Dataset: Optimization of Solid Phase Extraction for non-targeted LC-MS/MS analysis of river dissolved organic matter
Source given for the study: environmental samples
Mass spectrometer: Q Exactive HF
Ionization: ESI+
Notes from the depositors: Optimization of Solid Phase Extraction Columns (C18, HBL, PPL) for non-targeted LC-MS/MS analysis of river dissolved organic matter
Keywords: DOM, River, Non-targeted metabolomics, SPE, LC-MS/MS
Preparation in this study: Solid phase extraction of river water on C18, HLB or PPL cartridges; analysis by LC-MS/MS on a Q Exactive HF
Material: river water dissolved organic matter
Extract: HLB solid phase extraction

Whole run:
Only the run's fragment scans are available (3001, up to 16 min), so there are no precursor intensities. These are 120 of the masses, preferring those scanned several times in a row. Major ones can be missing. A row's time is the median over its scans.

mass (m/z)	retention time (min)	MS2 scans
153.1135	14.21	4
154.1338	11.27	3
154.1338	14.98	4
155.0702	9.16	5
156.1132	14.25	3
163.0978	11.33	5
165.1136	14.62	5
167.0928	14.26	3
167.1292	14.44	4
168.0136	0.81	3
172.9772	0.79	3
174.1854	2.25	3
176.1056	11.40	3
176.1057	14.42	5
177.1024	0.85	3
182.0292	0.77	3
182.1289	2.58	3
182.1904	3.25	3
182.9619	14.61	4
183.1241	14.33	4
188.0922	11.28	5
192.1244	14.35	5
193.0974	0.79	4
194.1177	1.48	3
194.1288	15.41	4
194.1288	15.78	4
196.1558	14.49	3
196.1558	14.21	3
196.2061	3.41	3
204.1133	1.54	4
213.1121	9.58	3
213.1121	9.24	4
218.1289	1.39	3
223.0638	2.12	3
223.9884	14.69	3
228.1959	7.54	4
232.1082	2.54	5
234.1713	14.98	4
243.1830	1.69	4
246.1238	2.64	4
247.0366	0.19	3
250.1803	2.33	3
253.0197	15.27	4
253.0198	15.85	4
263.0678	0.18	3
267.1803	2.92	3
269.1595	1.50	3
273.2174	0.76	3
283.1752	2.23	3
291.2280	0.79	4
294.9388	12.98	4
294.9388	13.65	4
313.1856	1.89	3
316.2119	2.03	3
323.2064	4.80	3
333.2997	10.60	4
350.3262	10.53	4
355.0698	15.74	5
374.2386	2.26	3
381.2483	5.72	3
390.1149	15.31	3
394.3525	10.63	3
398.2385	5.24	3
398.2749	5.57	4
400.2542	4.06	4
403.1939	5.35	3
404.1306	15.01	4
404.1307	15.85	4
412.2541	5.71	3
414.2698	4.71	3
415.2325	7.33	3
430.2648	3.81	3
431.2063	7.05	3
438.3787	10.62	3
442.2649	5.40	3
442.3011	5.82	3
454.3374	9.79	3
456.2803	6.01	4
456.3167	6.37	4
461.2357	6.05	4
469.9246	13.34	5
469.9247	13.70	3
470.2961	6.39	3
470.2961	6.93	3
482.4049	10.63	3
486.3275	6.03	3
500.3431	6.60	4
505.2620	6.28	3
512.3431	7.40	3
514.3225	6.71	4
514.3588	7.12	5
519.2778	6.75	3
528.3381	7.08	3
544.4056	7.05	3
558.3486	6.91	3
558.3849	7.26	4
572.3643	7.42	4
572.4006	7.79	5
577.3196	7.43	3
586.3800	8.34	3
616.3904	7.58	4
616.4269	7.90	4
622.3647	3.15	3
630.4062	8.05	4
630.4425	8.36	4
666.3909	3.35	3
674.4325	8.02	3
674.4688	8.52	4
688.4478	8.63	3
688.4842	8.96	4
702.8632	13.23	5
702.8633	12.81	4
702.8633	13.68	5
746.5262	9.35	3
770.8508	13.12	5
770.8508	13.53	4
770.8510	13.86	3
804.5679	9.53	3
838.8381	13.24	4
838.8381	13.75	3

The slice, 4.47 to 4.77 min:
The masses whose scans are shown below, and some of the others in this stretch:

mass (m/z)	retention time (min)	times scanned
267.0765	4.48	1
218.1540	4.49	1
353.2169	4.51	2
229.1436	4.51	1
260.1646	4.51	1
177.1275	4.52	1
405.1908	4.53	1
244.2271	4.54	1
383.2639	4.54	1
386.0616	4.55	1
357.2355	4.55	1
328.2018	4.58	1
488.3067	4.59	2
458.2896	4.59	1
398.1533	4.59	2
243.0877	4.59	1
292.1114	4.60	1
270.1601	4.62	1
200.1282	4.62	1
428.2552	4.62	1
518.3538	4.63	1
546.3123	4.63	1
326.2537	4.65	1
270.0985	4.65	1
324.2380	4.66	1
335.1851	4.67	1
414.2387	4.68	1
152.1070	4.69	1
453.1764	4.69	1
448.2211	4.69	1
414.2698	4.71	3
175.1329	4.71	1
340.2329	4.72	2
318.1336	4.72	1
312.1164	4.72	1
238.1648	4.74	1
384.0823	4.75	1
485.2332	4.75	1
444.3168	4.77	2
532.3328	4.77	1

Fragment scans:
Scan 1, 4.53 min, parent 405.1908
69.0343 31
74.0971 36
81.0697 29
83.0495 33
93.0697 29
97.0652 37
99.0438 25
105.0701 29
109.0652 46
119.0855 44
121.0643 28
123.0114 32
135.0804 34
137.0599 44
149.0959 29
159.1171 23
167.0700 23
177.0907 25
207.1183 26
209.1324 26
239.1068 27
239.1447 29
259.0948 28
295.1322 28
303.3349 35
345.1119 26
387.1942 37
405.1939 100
Likely formula C22H28O7 ([M+H]+, ion C22H29O7+).
Peak assignments:
- 69.0343: C4H5O+
- 81.0697: C6H9+
- 83.0495: C5H7O+
- 93.0697: C7H9+
- 97.0652: C6H9O+
- 99.0438: C5H7O2+
- 105.0701: C8H9+
- 109.0652: C7H9O+
- 119.0855: C9H11+
- 121.0643: C8H9O+
- 135.0804: C9H11O+
- 137.0599: C8H9O2+
- 149.0959: C10H13O+
- 159.1171: C12H15+
- 167.0700: C9H11O3+
- 177.0907: C11H13O2+
- 209.1324: C16H17+
- 239.1068: C16H15O2+
- 405.1939: C22H29O7+ (precursor)

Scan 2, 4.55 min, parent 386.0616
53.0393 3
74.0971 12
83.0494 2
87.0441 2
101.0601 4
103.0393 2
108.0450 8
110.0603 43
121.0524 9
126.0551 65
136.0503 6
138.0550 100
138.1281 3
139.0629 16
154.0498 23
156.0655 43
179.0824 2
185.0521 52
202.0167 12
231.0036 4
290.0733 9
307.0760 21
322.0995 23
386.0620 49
Likely formula C15H13F2N3O5S ([M+H]+, ion C15H14F2N3O5S+). Likely class: Benzimidazoles.
Candidates for C15H13F2N3O5S [M+H]+, with the chance of each:
- COc1c(CS(=O)(=O)c2nc3ccc(OC(F)F)cc3[nH]2)[nH]ccc1=O (in silico) (18%)
- not listed (82%)
Peak assignments:
- 110.0603: C6H8NO+
- 126.0551: C6H8NO2+
- 136.0503: C6H6N3O+
- 138.0550: C7H8NO2+
- 139.0629: C7H9NO2+•
- 202.0167: C7H8NO4S+
- 290.0733: C14H10F2N3O2+ loss of CH4O3S
- 307.0760: C14H11F2N3O3+•
- 322.0995: C15H14F2N3O3+ loss of O2S
- 386.0620: C15H14F2N3O5S+ (precursor)

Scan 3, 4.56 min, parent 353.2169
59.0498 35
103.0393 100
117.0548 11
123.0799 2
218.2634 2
The ion is C16H33O8+.
Peak assignments:
- 59.0498: C3H7O+
- 103.0393: C4H7O3+
- 117.0548: C5H9O3+

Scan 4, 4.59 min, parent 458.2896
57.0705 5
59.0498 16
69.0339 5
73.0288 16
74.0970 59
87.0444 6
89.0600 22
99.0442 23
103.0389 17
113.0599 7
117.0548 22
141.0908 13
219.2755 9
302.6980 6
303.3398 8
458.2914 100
Fragments with one fitting formula: 141.0908 C8H13O2+, 117.0548 C5H9O3+, 113.0599 C6H9O2+, 103.0389 C4H7O3+, 99.0442 C5H7O2+, 89.0600 C4H9O2+, 87.0444 C4H7O2+, 73.0288 C3H5O2+, 69.0339 C4H5O+. Commonly read as 89.0600 (polyethylene glycol unit), though other structures fit. No confident formula. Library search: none.

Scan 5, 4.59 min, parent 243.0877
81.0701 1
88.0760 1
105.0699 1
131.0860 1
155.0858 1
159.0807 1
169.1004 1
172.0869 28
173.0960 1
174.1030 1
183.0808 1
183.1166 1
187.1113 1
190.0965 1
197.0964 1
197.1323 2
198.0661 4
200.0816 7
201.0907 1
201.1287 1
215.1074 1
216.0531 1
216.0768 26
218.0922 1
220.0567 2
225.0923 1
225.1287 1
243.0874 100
Level 3: C12H10N4O2 | [M+H]+ | lumichrome or isomer | Cc1cc2nc3nc(O)nc(O)c3nc2cc1C.
Peak assignments:
- 172.0869: C10H10N3+ loss of C2HNO2
- 198.0661: C11H8N3O+ loss of CH3NO
- 200.0816: C11H10N3O+ loss of HNCO
- 216.0768: C11H10N3O2+ loss of HCN
- 243.0874: C12H11N4O2+ (precursor)

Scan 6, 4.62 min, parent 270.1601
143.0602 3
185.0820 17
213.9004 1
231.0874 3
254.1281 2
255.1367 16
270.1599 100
Tentative composition C16H20N3O+.

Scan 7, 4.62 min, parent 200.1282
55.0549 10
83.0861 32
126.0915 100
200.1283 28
Likely formula C10H17NO3 ([M+H]+, ion C10H18NO3+).
Peak assignments:
- 55.0549: C4H7+
- 83.0861: C6H11+
- 126.0915: C7H12NO+ loss of C3H6O2
- 200.1283: C10H18NO3+ (precursor)

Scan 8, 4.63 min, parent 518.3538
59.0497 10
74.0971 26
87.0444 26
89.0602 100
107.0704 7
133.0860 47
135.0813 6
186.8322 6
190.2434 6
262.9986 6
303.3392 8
The ion is C23H52NO11+. Likely class: Organooxygen compounds.
Peak assignments:
- 59.0497: C3H7O+
- 87.0444: C4H7O2+
- 89.0602: C4H9O2+
- 107.0704: C4H11O3+
- 133.0860: C6H13O3+
- 135.0813: C9H11O+

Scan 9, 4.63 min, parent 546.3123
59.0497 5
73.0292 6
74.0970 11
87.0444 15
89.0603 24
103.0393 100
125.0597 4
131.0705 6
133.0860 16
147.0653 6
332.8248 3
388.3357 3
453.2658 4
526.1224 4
Formula candidates: C23H48NO13+ 0.71. If C23H48NO13+: fragments: 147.0653 C6H11O4+, 133.0860 C6H13O3+, 131.0705 C6H11O3+, 103.0393 C4H7O3+, 89.0603 C4H9O2+, 87.0444 C4H7O2+, 73.0292 C3H5O2+, 59.0497 C3H7O+. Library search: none.

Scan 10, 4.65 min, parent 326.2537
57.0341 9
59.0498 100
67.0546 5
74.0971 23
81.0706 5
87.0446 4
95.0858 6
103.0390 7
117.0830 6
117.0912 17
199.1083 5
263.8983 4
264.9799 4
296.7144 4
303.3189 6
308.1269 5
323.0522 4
The ion is C15H36NO6+.
Peak assignments:
- 57.0341: C3H5O+
- 59.0498: C3H7O+
- 67.0546: C5H7+
- 81.0706: C6H9+
- 95.0858: C7H11+
- 103.0390: C4H7O3+
- 117.0912: C6H13O2+

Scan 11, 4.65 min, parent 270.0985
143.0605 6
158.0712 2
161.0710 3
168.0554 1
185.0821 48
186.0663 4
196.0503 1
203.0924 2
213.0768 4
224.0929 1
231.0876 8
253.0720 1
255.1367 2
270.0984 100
Likely formula C13H11N5O2 ([M+H]+, ion C13H12N5O2+).
Candidates for C13H11N5O2 [M+H]+, with the chance of each:
- Cn1c(=O)[nH]c2nc(N)c(-c3ccccc3)nc2c1=O (in silico) (15%)
- Cn1nc(-c2ccccc2)nc2c(=O)n(C)c(=O)nc1-2 (6%)
- not listed (79%)
Peak assignments:
- 143.0605: C9H7N2+
- 158.0712: C9H8N3+
- 161.0710: C9H9N2O+
- 185.0821: C10H9N4+ loss of C3H3NO2
- 186.0663: C10H8N3O+ loss of C3H4N2O
- 203.0924: C10H11N4O+ loss of C3HNO
- 213.0768: C11H9N4O+ loss of C2H3NO
- 231.0876: C11H11N4O2+ loss of C2HN
- 270.0984: C13H12N5O2+ (precursor)

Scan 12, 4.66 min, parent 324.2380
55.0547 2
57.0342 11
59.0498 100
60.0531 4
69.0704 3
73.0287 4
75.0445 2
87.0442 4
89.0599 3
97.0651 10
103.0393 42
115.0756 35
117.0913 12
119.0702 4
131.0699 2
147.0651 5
Likely formula C15H30O6 ([M+NH4]+, ion C15H34NO6+).
Peak assignments:
- 57.0342: C3H5O+
- 59.0498: C3H7O+
- 87.0442: C4H7O2+
- 97.0651: C6H9O+
- 103.0393: C4H7O3+
- 115.0756: C6H11O2+
- 117.0913: C6H13O2+
- 147.0651: C6H11O4+

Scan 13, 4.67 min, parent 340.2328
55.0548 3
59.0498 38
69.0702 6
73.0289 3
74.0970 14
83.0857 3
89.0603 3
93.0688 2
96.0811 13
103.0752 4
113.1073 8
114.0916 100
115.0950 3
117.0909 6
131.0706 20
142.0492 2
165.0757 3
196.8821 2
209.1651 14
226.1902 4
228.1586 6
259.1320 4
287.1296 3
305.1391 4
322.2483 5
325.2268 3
The ion is C15H34NO7+. This scan alone may not settle the call.
Peak assignments:
- 59.0498: C3H7O+
- 69.0702: C5H9+
- 103.0752: C5H11O2+
- 117.0909: C6H13O2+
- 131.0706: C6H11O3+

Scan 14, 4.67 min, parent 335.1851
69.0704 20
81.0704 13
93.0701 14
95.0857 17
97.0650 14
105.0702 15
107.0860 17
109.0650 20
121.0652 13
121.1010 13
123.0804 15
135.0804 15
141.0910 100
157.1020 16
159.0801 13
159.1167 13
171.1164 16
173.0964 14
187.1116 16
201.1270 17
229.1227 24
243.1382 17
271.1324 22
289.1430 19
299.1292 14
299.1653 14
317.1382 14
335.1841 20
Likely formula C19H26O5 ([M+H]+, ion C19H27O5+).
Peak assignments:
- 69.0704: C5H9+
- 81.0704: C6H9+
- 93.0701: C7H9+
- 95.0857: C7H11+
- 97.0650: C6H9O+
- 105.0702: C8H9+
- 107.0860: C8H11+
- 109.0650: C7H9O+
- 121.0652: C8H9O+
- 121.1010: C9H13+
- 123.0804: C8H11O+
- 135.0804: C9H11O+
- 141.0910: C8H13O2+
- 157.1020: C12H13+
- 159.0801: C11H11O+
- 159.1167: C12H15+
- 171.1164: C13H15+
- 173.0964: C12H13O+
- 187.1116: C13H15O+
- 201.1270: C14H17O+
- 229.1227: C15H17O2+
- 243.1382: C16H19O2+ loss of C3H8O3
- 271.1324: C17H19O3+
- 289.1430: C17H21O4+ loss of C2H6O
- 299.1653: C19H23O3+ loss of 2 H2O
- 335.1841: C19H27O5+ (precursor)

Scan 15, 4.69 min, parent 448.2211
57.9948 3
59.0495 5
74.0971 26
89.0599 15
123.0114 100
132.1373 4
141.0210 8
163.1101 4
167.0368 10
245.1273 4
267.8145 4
Fragments with one fitting formula: 89.0599 C4H9O2+, 59.0495 C3H7O+. Commonly read as 89.0599 (polyethylene glycol unit), though other structures fit. No confident formula. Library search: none.

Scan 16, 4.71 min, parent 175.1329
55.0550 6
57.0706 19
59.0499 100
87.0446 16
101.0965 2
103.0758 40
The ion is C9H19O3+.
Peak assignments:
- 55.0550: C4H7+
- 57.0706: C4H9+
- 59.0499: C3H7O+
- 87.0446: C4H7O2+ loss of C5H12O
- 103.0758: C5H11O2+ loss of C4H8O

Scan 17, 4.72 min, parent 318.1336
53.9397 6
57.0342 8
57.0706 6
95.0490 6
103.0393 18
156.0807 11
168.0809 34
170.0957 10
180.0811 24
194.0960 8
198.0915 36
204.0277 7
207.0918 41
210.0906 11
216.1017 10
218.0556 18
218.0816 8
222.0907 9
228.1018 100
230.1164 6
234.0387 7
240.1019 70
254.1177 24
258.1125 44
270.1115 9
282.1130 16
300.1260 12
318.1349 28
Tentative composition C17H20NO5+.
Peak assignments:
- 57.0342: C3H5O+
- 57.0706: C4H9+
- 95.0490: C6H7O+
- 103.0393: C4H7O3+
- 156.0807: C11H10N+
- 168.0809: C12H10N+
- 170.0957: C12H12N+
- 180.0811: C13H10N+
- 194.0960: C14H12N+
- 198.0915: C13H12NO+
- 216.1017: C13H14NO2+
- 218.0816: C12H12NO3+
- 222.0907: C15H12NO+
- 228.1018: C14H14NO2+ loss of C3H6O3
- 240.1019: C15H14NO2+ loss of C2H6O3
- 254.1177: C16H16NO2+ loss of CH2O2 + H2O
- 258.1125: C15H16NO3+ loss of C2H4O2
- 282.1130: C17H16NO3+ loss of 2 H2O
- 318.1349: C17H20NO5+ (precursor)

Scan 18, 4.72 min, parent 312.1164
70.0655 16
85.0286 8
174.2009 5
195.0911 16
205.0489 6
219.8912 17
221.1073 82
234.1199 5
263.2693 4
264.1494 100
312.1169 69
Likely formula C17H17N3OS ([M+H]+, ion C17H18N3OS+).
Candidates for C17H17N3OS [M+H]+, with the chance of each:
- 6-piperazin-1-ylbenzo[b][1,4]benzothiazepine 11-oxide, O=S1c2ccccc2N=C(N2CCNCC2)c2ccccc21 (59%)
- not listed (41%)
Peak assignments:
- 70.0655: C4H8N+
- 195.0911: C13H11N2+
- 221.1073: C15H13N2+ loss of C2H5NOS
- 264.1494: C17H18N3+ loss of OS
- 312.1169: C17H18N3OS+ (precursor)

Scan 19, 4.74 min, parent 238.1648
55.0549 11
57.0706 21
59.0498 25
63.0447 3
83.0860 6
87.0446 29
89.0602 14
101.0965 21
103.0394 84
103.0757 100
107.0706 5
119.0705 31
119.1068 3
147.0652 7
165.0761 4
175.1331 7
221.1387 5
Likely formula C10H20O5 ([M+NH4]+, ion C10H24NO5+). Likely class: Carboxylic acids and derivatives.
Candidates for C10H20O5 [M+NH4]+, with the chance of each:
- 2-[2-(2-butoxyethoxy)ethoxy]acetic acid, CCCCOCCOCCOCC(=O)O (42%)
- not listed (58%)
Peak assignments:
- 55.0549: C4H7+
- 57.0706: C4H9+
- 59.0498: C3H7O+
- 83.0860: C6H11+
- 87.0446: C4H7O2+
- 89.0602: C4H9O2+
- 101.0965: C6H13O+
- 103.0394: C4H7O3+
- 103.0757: C5H11O2+
- 107.0706: C4H11O3+
- 119.0705: C5H11O3+
- 165.0761: C6H13O5+ loss of C4H11N
- 175.1331: C9H19O3+ loss of CH5NO2
- 221.1387: C10H21O5+ loss of NH3

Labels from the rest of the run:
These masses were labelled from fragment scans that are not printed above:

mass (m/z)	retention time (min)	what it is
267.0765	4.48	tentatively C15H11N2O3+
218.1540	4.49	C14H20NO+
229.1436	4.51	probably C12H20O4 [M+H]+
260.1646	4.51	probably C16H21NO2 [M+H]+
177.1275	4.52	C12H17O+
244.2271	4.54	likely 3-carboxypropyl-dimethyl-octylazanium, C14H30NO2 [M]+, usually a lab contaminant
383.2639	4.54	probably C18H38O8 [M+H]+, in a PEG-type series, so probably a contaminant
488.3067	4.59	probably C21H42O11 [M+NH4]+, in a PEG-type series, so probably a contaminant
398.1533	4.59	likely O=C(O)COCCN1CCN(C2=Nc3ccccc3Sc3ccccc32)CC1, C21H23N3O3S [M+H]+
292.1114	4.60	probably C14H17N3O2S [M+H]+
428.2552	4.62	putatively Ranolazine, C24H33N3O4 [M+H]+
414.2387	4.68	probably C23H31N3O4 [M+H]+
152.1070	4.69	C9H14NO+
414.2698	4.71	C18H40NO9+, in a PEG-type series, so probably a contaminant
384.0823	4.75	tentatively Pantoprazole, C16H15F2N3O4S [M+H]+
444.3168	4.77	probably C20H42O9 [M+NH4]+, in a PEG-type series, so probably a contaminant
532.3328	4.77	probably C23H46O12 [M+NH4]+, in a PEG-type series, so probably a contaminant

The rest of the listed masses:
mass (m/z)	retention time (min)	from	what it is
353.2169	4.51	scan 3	C16H33O8+
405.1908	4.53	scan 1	probably C22H28O7 [M+H]+
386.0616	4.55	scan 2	probably C15H13F2N3O5S [M+H]+
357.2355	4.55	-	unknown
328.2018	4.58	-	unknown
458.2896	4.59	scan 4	unknown
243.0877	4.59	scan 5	tentatively lumichrome or an isomer, C12H10N4O2 [M+H]+
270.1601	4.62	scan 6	tentatively C16H20N3O+
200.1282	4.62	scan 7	probably C10H17NO3 [M+H]+
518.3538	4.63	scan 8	C23H52NO11+
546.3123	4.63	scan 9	unknown
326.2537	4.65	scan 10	C15H36NO6+
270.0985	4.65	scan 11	probably C13H11N5O2 [M+H]+
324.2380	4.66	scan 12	probably C15H30O6 [M+NH4]+
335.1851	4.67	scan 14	probably C19H26O5 [M+H]+
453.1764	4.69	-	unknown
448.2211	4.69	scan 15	unknown
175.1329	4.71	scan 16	C9H19O3+
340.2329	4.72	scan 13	probably C15H34NO7+, in a PEG-type series, so probably a contaminant
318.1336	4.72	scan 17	tentatively C17H20NO5+
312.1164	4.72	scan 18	probably C17H17N3OS [M+H]+
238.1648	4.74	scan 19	probably C10H20O5 [M+NH4]+
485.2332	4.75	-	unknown